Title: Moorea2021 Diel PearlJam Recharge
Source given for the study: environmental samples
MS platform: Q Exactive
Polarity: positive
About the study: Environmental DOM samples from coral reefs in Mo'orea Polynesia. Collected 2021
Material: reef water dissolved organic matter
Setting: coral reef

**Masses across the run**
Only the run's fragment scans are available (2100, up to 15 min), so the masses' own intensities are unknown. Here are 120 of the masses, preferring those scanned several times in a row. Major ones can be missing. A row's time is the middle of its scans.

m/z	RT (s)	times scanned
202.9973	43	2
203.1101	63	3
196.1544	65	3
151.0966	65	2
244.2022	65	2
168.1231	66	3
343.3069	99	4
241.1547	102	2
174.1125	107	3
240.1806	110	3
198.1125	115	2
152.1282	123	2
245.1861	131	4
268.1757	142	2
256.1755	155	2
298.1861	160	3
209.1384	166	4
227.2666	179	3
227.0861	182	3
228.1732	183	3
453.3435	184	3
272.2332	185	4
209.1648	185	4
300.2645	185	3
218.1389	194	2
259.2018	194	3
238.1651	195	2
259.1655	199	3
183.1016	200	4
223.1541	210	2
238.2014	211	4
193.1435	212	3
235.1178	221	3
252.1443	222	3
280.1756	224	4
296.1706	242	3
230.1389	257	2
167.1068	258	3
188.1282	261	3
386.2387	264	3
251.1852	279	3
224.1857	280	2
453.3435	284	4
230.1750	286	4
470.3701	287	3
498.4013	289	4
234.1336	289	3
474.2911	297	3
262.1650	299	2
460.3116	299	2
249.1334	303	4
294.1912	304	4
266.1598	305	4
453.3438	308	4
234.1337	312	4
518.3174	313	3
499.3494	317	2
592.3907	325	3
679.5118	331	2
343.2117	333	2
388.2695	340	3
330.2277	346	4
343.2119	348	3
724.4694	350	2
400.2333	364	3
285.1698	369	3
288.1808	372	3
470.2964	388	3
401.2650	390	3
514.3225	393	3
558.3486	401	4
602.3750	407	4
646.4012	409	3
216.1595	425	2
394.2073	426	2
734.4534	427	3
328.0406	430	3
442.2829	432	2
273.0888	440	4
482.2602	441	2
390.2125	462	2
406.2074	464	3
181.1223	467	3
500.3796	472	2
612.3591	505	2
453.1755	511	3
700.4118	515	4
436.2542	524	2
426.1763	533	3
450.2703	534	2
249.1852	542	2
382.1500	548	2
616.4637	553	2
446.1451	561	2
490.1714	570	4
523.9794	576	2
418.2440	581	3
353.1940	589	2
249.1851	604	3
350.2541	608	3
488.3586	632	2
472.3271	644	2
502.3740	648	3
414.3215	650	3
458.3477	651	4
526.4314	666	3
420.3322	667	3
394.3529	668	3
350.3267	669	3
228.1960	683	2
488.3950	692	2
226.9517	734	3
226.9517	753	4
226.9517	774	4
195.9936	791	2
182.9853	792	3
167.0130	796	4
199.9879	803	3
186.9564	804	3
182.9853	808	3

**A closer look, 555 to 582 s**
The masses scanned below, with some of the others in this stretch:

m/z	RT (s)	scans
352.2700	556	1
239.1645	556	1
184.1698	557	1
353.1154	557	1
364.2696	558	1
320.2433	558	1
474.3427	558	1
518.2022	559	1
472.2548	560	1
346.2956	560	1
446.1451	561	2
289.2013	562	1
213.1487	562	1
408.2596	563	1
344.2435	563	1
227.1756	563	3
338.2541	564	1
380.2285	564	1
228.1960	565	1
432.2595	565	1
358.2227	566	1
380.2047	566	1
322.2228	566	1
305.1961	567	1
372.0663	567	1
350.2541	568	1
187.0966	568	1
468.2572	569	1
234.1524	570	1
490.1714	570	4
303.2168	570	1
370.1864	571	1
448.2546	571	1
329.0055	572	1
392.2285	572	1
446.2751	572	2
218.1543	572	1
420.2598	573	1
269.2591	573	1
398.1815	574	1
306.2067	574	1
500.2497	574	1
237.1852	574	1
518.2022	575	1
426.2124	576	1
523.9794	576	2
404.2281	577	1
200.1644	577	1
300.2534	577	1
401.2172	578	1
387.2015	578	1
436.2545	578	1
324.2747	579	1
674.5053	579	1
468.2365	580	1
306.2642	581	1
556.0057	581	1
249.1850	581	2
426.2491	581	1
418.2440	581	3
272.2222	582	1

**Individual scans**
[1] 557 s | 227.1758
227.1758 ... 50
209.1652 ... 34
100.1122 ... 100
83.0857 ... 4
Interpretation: Composition C12H23N2O2+; not identified further.
Peak formulas, by exact mass:
83.0857 = C6H11+
100.1122 = C6H14N+
209.1652 = C12H21N2O+
227.1758 = C12H23N2O2+ (precursor)

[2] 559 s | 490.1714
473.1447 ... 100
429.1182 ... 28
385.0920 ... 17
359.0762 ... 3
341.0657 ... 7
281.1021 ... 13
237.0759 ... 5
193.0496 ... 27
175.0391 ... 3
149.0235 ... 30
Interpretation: Ion C24H28NO10+, likely [M+NH4]+ of C24H24O10; structure open.
Peak formulas, by exact mass:
149.0235 = C8H5O3+
193.0496 = C10H9O4+
237.0759 = C12H13O5+
281.1021 = C14H17O6+
341.0657 = C18H13O7+
385.0920 = C20H17O8+
429.1182 = C22H21O9+
473.1447 = C24H25O10+
Possible structures for C24H24O10 [M+NH4]+ (probability):
O=C1OCCOCCOC(=O)c2ccc(cc2)C(=O)OCCOCCOC(=O)c2ccc1cc2 0.22
O=C1OCCOCCOC(=O)c2cccc(c2)C(=O)OCCOCCOC(=O)c2cccc1c2 0.13
O=C1OCCOCCOC(=O)c2ccccc2C(=O)OCCOCCOC(=O)c2ccccc21 0.05
something else 0.60

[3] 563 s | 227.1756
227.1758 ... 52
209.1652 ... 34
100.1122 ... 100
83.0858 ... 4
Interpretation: Composition C12H23N2O2+; not identified further.
Peak formulas, by exact mass:
100.1122 = C6H14N+
209.1652 = C12H21N2O+
227.1758 = C12H23N2O2+ (precursor)

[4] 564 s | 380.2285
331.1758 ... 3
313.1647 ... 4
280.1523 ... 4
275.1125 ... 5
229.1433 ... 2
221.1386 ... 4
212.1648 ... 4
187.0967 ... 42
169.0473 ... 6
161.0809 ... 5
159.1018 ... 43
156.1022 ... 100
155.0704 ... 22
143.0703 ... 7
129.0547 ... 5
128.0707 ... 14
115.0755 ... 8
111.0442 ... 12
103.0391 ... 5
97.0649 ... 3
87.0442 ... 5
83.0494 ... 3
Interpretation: Composition C17H34NO8+; not identified further.
Peak formulas, by exact mass:
87.0442 = C4H7O2+
103.0391 = C4H7O3+
111.0442 = C6H7O2+
115.0755 = C6H11O2+
129.0547 = C6H9O3+
143.0703 = C7H11O3+
155.0704 = C8H11O3+
156.1022 = C8H14NO2+
159.1018 = C8H15O3+
161.0809 = C7H13O4+
187.0967 = C9H15O4+

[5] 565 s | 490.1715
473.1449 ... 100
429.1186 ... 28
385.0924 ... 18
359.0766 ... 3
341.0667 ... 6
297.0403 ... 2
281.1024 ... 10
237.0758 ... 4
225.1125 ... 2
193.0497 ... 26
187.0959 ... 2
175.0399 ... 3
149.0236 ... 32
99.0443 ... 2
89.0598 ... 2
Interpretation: Ion C24H28NO10+, likely [M+NH4]+ of C24H24O10; structure open. Likely class: Carboxylic acids and derivatives.
Peak formulas, by exact mass:
149.0236 = C8H5O3+
193.0497 = C10H9O4+
281.1024 = C14H17O6+
341.0667 = C18H13O7+
385.0924 = C20H17O8+
429.1186 = C22H21O9+
473.1449 = C24H25O10+
Possible structures for C24H24O10 [M+NH4]+ (probability):
O=C1OCCOCCOC(=O)c2ccc(cc2)C(=O)OCCOCCOC(=O)c2ccc1cc2 0.22
O=C1OCCOCCOC(=O)c2cccc(c2)C(=O)OCCOCCOC(=O)c2cccc1c2 0.13
O=C1OCCOCCOC(=O)c2ccccc2C(=O)OCCOCCOC(=O)c2ccccc21 0.05
something else 0.60

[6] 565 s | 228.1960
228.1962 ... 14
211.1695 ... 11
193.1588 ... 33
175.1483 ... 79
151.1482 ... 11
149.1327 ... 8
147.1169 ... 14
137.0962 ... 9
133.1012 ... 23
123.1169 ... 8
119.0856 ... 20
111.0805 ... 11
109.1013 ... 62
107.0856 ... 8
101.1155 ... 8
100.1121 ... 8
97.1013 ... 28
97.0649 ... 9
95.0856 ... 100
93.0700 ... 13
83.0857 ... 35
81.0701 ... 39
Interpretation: Composition C13H26NO2+; not identified further.
Peak formulas, by exact mass:
81.0701 = C6H9+
83.0857 = C6H11+
93.0700 = C7H9+
95.0856 = C7H11+
97.0649 = C6H9O+
97.1013 = C7H13+
100.1121 = C6H14N+
107.0856 = C8H11+
109.1013 = C8H13+
111.0805 = C7H11O+
119.0856 = C9H11+
123.1169 = C9H15+
133.1012 = C10H13+
147.1169 = C11H15+
149.1327 = C11H17+
151.1482 = C11H19+
175.1483 = C13H19+
193.1588 = C13H21O+
211.1695 = C13H23O2+
228.1962 = C13H26NO2+ (precursor)

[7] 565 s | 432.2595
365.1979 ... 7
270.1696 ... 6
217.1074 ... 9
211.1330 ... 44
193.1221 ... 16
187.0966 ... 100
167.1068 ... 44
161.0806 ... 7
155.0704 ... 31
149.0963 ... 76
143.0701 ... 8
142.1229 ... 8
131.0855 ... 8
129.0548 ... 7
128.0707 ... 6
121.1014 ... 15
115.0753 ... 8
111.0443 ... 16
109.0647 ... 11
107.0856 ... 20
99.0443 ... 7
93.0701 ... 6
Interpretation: Ion C21H38NO8+, likely [M+NH4]+ of C21H34O8; structure open.
Peak formulas, by exact mass:
93.0701 = C7H9+
99.0443 = C5H7O2+
107.0856 = C8H11+
109.0647 = C7H9O+
111.0443 = C6H7O2+
115.0753 = C6H11O2+
121.1014 = C9H13+
129.0548 = C6H9O3+
131.0855 = C10H11+
143.0701 = C7H11O3+
149.0963 = C10H13O+
155.0704 = C8H11O3+
161.0806 = C7H13O4+
167.1068 = C10H15O2+
187.0966 = C9H15O4+
193.1221 = C12H17O2+
211.1330 = C12H19O3+
217.1074 = C10H17O5+
270.1696 = C14H24NO4+
365.1979 = C20H29O6+

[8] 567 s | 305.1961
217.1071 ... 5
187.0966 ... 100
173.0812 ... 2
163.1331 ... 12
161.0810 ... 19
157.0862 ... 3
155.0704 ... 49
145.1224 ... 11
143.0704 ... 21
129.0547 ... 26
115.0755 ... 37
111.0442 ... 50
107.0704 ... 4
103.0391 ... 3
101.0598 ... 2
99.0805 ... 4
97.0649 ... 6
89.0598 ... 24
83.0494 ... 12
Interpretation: Ion C15H29O6+, likely [M+H]+ of C15H28O6; structure open.
Peak formulas, by exact mass:
83.0494 = C5H7O+
89.0598 = C4H9O2+
97.0649 = C6H9O+
99.0805 = C6H11O+
111.0442 = C6H7O2+
115.0755 = C6H11O2+
129.0547 = C6H9O3+
143.0704 = C7H11O3+
145.1224 = C8H17O2+
155.0704 = C8H11O3+
161.0810 = C7H13O4+
163.1331 = C8H19O3+
187.0966 = C9H15O4+
217.1071 = C10H17O5+

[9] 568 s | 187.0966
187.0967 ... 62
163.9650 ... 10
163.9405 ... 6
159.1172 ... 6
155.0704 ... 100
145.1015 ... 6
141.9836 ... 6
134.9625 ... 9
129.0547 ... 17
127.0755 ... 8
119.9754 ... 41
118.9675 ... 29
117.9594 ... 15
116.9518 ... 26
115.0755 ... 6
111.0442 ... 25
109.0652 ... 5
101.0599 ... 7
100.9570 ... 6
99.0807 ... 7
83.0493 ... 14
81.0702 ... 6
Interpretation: Composition C9H15O4+; not identified further.
Peak formulas, by exact mass:
81.0702 = C6H9+
83.0493 = C5H7O+
99.0807 = C6H11O+
101.0599 = C5H9O2+
109.0652 = C7H9O+
111.0442 = C6H7O2+
115.0755 = C6H11O2+
127.0755 = C7H11O2+
129.0547 = C6H9O3+
155.0704 = C8H11O3+
187.0967 = C9H15O4+ (precursor)

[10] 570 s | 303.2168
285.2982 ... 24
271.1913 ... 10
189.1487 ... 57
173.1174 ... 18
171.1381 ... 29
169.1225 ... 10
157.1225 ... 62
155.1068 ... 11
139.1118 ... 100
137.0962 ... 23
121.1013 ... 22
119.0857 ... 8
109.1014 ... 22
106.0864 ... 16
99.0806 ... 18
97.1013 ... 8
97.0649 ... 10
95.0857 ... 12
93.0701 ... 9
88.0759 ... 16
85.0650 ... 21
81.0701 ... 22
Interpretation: Ion C16H31O5+, likely [M+H]+ of C16H30O5; structure open.
Peak formulas, by exact mass:
81.0701 = C6H9+
85.0650 = C5H9O+
93.0701 = C7H9+
95.0857 = C7H11+
97.0649 = C6H9O+
97.1013 = C7H13+
99.0806 = C6H11O+
109.1014 = C8H13+
119.0857 = C9H11+
121.1013 = C9H13+
137.0962 = C9H13O+
139.1118 = C9H15O+
155.1068 = C9H15O2+
157.1225 = C9H17O2+
169.1225 = C10H17O2+
171.1381 = C10H19O2+
173.1174 = C9H17O3+
189.1487 = C10H21O3+
271.1913 = C15H27O4+

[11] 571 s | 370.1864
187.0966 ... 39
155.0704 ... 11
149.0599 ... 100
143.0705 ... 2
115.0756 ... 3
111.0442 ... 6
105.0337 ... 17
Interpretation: Ion C18H28NO7+, likely [M+NH4]+ of C18H24O7; structure open. Likely class: Benzene and substituted derivatives.
Peak formulas, by exact mass:
105.0337 = C7H5O+
111.0442 = C6H7O2+
149.0599 = C9H9O2+
155.0704 = C8H11O3+
187.0966 = C9H15O4+

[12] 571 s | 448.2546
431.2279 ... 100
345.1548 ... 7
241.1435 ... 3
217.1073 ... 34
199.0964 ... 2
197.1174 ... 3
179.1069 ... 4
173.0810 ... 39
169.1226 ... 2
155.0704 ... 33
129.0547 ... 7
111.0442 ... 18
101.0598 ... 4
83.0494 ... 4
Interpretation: Ion C21H38NO9+, likely [M+NH4]+ of C21H34O9; structure open.
Peak formulas, by exact mass:
101.0598 = C5H9O2+
111.0442 = C6H7O2+
129.0547 = C6H9O3+
155.0704 = C8H11O3+
173.0810 = C8H13O4+
179.1069 = C11H15O2+
217.1073 = C10H17O5+
345.1548 = C16H25O8+
431.2279 = C21H35O9+

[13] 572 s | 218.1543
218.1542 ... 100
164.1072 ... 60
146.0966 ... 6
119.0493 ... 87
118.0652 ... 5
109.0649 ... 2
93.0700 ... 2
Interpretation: Ion C14H20NO+, likely [M+H]+ of C14H19NO; structure open. Likely class: Benzene and substituted derivatives.
Peak formulas, by exact mass:
118.0652 = C8H8N+
119.0493 = C8H7O+
146.0966 = C10H12N+
164.1072 = C10H14NO+
218.1542 = C14H20NO+ (precursor)

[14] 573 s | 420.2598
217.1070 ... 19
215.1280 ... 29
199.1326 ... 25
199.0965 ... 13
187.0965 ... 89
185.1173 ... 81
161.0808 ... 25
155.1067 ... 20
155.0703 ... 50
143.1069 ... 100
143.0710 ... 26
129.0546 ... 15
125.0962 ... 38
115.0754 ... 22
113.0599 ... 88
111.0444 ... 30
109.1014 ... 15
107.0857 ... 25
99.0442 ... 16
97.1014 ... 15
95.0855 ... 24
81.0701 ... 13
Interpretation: Composition C20H38NO8+; not identified further.
Peak formulas, by exact mass:
81.0701 = C6H9+
95.0855 = C7H11+
97.1014 = C7H13+
99.0442 = C5H7O2+
107.0857 = C8H11+
109.1014 = C8H13+
111.0444 = C6H7O2+
113.0599 = C6H9O2+
115.0754 = C6H11O2+
125.0962 = C8H13O+
129.0546 = C6H9O3+
143.0710 = C7H11O3+
143.1069 = C8H15O2+
155.0703 = C8H11O3+
155.1067 = C9H15O2+
161.0808 = C7H13O4+
185.1173 = C10H17O3+
187.0965 = C9H15O4+
199.0965 = C10H15O4+
199.1326 = C11H19O3+
215.1280 = C11H19O4+
217.1070 = C10H17O5+

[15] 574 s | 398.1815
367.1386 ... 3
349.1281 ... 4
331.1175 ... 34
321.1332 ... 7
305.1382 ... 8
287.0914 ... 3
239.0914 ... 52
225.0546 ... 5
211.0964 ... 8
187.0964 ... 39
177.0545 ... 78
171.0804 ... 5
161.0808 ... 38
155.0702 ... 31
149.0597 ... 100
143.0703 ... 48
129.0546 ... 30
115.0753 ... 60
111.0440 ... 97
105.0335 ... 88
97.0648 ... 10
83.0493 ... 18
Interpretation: Ion C19H28NO8+, likely [M+NH4]+ of C19H24O8; structure open.
Peak formulas, by exact mass:
83.0493 = C5H7O+
97.0648 = C6H9O+
105.0335 = C7H5O+
111.0440 = C6H7O2+
115.0753 = C6H11O2+
129.0546 = C6H9O3+
143.0703 = C7H11O3+
149.0597 = C9H9O2+
155.0702 = C8H11O3+
161.0808 = C7H13O4+
171.0804 = C12H11O+
177.0545 = C10H9O3+
187.0964 = C9H15O4+
211.0964 = C11H15O4+
239.0914 = C12H15O5+
305.1382 = C17H21O5+
321.1332 = C17H21O6+
331.1175 = C18H19O6+
349.1281 = C18H21O7+

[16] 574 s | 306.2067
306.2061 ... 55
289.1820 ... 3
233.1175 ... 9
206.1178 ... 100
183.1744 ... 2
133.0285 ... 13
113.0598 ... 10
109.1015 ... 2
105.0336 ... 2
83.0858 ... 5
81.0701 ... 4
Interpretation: Composition C18H28NO3+; not identified further.
Peak formulas, by exact mass:
83.0858 = C6H11+
113.0598 = C6H9O2+
133.0285 = C8H5O2+
206.1178 = C12H16NO2+
233.1175 = C14H17O3+
306.2061 = C18H28NO3+ (precursor)

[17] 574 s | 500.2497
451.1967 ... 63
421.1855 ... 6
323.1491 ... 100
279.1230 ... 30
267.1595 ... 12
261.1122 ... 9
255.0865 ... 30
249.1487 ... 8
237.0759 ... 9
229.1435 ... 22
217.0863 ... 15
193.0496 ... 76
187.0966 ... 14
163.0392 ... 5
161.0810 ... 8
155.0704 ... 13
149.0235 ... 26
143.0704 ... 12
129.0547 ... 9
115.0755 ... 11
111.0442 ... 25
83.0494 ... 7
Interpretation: Ion C24H38NO10+, likely [M+NH4]+ of C24H34O10; structure open.
Peak formulas, by exact mass:
83.0494 = C5H7O+
111.0442 = C6H7O2+
115.0755 = C6H11O2+
129.0547 = C6H9O3+
143.0704 = C7H11O3+
149.0235 = C8H5O3+
155.0704 = C8H11O3+
161.0810 = C7H13O4+
163.0392 = C9H7O3+
187.0966 = C9H15O4+
193.0496 = C10H9O4+
217.0863 = C13H13O3+
229.1435 = C12H21O4+
237.0759 = C12H13O5+
249.1487 = C15H21O3+
255.0865 = C12H15O6+
261.1122 = C15H17O4+
267.1595 = C15H23O4+
279.1230 = C15H19O5+
323.1491 = C17H23O6+
421.1855 = C22H29O8+
451.1967 = C23H31O9+

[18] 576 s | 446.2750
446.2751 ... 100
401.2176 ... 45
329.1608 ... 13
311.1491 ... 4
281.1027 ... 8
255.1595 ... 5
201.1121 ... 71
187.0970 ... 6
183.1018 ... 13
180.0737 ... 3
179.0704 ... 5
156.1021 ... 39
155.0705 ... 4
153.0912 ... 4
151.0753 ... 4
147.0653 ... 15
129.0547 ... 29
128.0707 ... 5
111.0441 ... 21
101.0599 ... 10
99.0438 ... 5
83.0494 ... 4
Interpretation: Composition C22H40NO8+; not identified further.
Peak formulas, by exact mass:
83.0494 = C5H7O+
99.0438 = C5H7O2+
101.0599 = C5H9O2+
111.0441 = C6H7O2+
129.0547 = C6H9O3+
147.0653 = C6H11O4+
151.0753 = C9H11O2+
153.0912 = C9H13O2+
155.0705 = C8H11O3+
156.1021 = C8H14NO2+
179.0704 = C10H11O3+
183.1018 = C10H15O3+
187.0970 = C9H15O4+
201.1121 = C10H17O4+
255.1595 = C14H23O4+
329.1608 = C16H25O7+
401.2176 = C20H33O8+
446.2751 = C22H40NO8+ (precursor)

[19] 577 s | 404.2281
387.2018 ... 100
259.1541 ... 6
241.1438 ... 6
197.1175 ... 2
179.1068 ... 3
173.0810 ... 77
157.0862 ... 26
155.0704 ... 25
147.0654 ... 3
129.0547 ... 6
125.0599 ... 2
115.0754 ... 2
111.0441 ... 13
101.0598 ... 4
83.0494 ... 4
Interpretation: Ion C19H34NO8+, likely [M+NH4]+ of C19H30O8; structure open.
Peak formulas, by exact mass:
111.0441 = C6H7O2+
129.0547 = C6H9O3+
155.0704 = C8H11O3+
157.0862 = C8H13O3+
173.0810 = C8H13O4+
241.1438 = C13H21O4+
259.1541 = C13H23O5+
387.2018 = C19H31O8+
Possible structures for C19H30O8 [M+NH4]+ (probability):
CC1(C)COC(=O)CCCCC(=O)OCCOC(=O)CCCCC(=O)OC1 0.43
something else 0.57

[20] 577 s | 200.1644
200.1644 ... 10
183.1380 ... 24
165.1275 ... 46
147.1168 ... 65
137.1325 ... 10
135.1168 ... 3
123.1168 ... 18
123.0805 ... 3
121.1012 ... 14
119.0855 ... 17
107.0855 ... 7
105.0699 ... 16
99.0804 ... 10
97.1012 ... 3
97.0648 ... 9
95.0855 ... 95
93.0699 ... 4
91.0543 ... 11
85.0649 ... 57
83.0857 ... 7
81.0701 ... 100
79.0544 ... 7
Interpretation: Composition C11H22NO2+; not identified further.
Peak formulas, by exact mass:
79.0544 = C6H7+
81.0701 = C6H9+
83.0857 = C6H11+
85.0649 = C5H9O+
91.0543 = C7H7+
93.0699 = C7H9+
95.0855 = C7H11+
97.0648 = C6H9O+
99.0804 = C6H11O+
105.0699 = C8H9+
107.0855 = C8H11+
119.0855 = C9H11+
121.1012 = C9H13+
123.1168 = C9H15+
137.1325 = C10H17+
147.1168 = C11H15+
165.1275 = C11H17O+
183.1380 = C11H19O2+
200.1644 = C11H22NO2+ (precursor)

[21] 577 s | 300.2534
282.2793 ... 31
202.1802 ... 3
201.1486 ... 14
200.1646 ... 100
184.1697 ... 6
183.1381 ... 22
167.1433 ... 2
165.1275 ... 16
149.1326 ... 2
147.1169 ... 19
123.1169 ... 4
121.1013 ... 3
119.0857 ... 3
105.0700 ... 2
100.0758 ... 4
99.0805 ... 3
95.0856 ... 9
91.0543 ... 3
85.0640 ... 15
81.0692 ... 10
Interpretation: Ion formula probably C17H34NO3+.
Peak formulas, by exact mass:
81.0692 = C6H9+
85.0640 = C5H9O+
95.0856 = C7H11+
147.1169 = C11H15+
165.1275 = C11H17O+
183.1381 = C11H19O2+
184.1697 = C11H22NO+
200.1646 = C11H22NO2+
201.1486 = C11H21O3+

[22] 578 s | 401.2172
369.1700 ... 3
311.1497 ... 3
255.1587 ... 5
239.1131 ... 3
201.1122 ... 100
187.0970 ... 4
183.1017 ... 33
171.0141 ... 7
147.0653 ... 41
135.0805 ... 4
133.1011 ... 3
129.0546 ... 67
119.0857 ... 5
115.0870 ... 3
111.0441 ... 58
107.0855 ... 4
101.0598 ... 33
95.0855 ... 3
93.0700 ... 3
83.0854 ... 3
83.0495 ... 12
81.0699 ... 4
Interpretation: Composition C20H33O8+; not identified further.
Peak formulas, by exact mass:
83.0495 = C5H7O+
101.0598 = C5H9O2+
111.0441 = C6H7O2+
119.0857 = C9H11+
129.0546 = C6H9O3+
147.0653 = C6H11O4+
183.1017 = C10H15O3+
187.0970 = C9H15O4+
201.1122 = C10H17O4+
255.1587 = C14H23O4+

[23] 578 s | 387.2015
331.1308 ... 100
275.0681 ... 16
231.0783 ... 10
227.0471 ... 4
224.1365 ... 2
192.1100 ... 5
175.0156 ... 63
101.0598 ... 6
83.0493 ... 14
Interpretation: Elutes with scan 19, and together they fit one molecule, C19H30O8, as [M+NH4]+ there and [M+H]+ here. That would make the ion C19H31O8+.

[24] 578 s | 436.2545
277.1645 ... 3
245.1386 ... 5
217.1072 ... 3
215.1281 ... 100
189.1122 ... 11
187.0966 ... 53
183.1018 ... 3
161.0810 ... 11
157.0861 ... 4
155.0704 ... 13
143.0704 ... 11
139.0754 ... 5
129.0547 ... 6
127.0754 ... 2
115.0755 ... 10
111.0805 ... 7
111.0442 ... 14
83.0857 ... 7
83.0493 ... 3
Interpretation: Ion C20H38NO9+, likely [M+NH4]+ of C20H34O9; structure open. Likely class: Carboxylic acids and derivatives.
Peak formulas, by exact mass:
83.0857 = C6H11+
111.0442 = C6H7O2+
111.0805 = C7H11O+
115.0755 = C6H11O2+
129.0547 = C6H9O3+
139.0754 = C8H11O2+
143.0704 = C7H11O3+
155.0704 = C8H11O3+
157.0861 = C8H13O3+
161.0810 = C7H13O4+
187.0966 = C9H15O4+
189.1122 = C9H17O4+
215.1281 = C11H19O4+
245.1386 = C12H21O5+

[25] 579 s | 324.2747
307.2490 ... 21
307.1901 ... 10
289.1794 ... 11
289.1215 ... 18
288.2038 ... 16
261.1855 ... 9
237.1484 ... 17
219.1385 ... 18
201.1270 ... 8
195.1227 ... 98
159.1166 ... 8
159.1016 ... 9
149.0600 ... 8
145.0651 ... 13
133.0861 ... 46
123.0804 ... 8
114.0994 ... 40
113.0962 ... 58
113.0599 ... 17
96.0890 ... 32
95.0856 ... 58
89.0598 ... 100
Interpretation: Neutral losses: NH3 to 307.2490. By mass alone: 113.0962 C7H13O+, 113.0599 C6H9O2+, 95.0856 C7H11+, 89.0598 C4H9O2+. Often a marker: 89.0598 (polyethylene glycol unit); isomers are possible. Formula: undetermined. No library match.

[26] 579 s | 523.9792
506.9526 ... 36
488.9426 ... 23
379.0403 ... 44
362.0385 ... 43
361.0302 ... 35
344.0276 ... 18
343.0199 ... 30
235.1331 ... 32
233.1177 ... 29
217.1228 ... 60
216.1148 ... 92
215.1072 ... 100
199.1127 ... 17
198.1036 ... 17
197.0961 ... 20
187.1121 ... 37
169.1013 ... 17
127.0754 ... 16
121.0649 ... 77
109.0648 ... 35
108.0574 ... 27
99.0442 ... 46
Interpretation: Neutral losses: NH3 to 506.9526, H2O + NH3 to 488.9426. By mass alone: 169.1013 C13H13+, 127.0754 C7H11O2+, 121.0649 C8H9O+, 109.0648 C7H9O+, 99.0442 C5H7O2+. Tentative formulas, best first: C16H19BrN3O8S2+, score 0.36. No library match.

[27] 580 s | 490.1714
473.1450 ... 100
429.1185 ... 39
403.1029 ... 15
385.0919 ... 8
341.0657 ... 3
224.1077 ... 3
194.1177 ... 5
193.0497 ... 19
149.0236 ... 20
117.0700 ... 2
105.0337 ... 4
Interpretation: Ion C24H28NO10+, likely [M+NH4]+ of C24H24O10; structure open. Likely class: Carboxylic acids and derivatives.
Peak formulas, by exact mass:
149.0236 = C8H5O3+
193.0497 = C10H9O4+
194.1177 = C11H16NO2+
385.0919 = C20H17O8+
403.1029 = C20H19O9+
429.1185 = C22H21O9+
473.1450 = C24H25O10+
Possible structures for C24H24O10 [M+NH4]+ (probability):
O=C1OCCOCCOC(=O)c2ccc(cc2)C(=O)OCCOCCOC(=O)c2ccc1cc2 0.22
O=C1OCCOCCOC(=O)c2cccc(c2)C(=O)OCCOCCOC(=O)c2cccc1c2 0.13
O=C1OCCOCCOC(=O)c2ccccc2C(=O)OCCOCCOC(=O)c2ccccc21 0.05
something else 0.60

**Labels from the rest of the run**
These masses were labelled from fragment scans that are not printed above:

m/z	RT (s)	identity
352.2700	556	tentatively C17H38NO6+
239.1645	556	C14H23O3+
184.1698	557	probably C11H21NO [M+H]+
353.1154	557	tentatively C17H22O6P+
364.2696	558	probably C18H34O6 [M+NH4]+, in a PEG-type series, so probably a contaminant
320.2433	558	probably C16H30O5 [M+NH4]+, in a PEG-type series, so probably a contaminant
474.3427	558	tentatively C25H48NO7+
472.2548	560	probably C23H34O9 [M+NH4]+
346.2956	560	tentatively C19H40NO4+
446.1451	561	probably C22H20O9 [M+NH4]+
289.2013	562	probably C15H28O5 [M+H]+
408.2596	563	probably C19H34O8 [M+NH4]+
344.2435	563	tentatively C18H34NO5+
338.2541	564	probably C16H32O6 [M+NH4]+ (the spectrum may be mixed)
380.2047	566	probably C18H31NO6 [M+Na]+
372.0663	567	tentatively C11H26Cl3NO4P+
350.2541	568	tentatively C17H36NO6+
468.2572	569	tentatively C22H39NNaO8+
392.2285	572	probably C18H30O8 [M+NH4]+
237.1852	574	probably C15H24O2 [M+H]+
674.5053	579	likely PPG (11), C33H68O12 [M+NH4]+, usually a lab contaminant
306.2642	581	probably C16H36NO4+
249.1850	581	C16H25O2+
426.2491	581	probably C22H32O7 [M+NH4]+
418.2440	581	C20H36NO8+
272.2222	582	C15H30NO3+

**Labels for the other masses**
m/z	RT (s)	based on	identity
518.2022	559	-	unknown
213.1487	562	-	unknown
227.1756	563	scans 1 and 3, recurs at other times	C12H23N2O2+ (perhaps background, or a peak's tail)
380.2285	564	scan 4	C17H34NO8+
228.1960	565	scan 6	C13H26NO2+
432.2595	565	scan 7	probably C21H34O8 [M+NH4]+
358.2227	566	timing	probably [M+H]+ of the molecule that gives 380.2047 (C18H31NO6)
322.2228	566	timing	probably [M+NH4]+ of the molecule that gives 305.1961 (C15H28O6)
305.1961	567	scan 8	probably C15H28O6 [M+H]+
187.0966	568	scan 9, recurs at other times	C9H15O4+ (perhaps background, or a peak's tail)
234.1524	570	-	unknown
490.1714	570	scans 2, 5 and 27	probably C24H24O10 [M+NH4]+
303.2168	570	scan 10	probably C16H30O5 [M+H]+
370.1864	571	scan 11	probably C18H24O7 [M+NH4]+
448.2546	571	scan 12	probably C21H34O9 [M+NH4]+
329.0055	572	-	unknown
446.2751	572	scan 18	C22H40NO8+
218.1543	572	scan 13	probably C14H19NO [M+H]+
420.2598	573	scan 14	C20H38NO8+
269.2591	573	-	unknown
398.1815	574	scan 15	probably C19H24O8 [M+NH4]+
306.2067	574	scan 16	C18H28NO3+
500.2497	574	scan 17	probably C24H34O10 [M+NH4]+
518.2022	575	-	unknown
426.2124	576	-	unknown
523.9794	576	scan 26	unknown
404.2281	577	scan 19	probably C19H30O8 [M+NH4]+
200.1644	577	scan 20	C11H22NO2+
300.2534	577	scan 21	tentatively C17H34NO3+
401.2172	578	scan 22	C20H33O8+
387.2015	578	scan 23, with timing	probably [M+H]+ of the molecule that gives 404.2281 (C19H30O8)
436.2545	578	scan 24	probably C20H34O9 [M+NH4]+
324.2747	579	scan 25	unknown
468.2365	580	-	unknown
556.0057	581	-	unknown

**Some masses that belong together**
- At 566 s, 2 masses probably come from one molecule, C18H31NO6: 380.2047 [M+Na]+ and 358.2227 [M+H]+.
- At 567 s, 2 masses probably come from one molecule, C15H28O6: 305.1961 [M+H]+ and 322.2228 [M+NH4]+.
- At 577 s, 2 masses probably come from one molecule, C19H30O8: 404.2281 [M+NH4]+ and 387.2015 [M+H]+.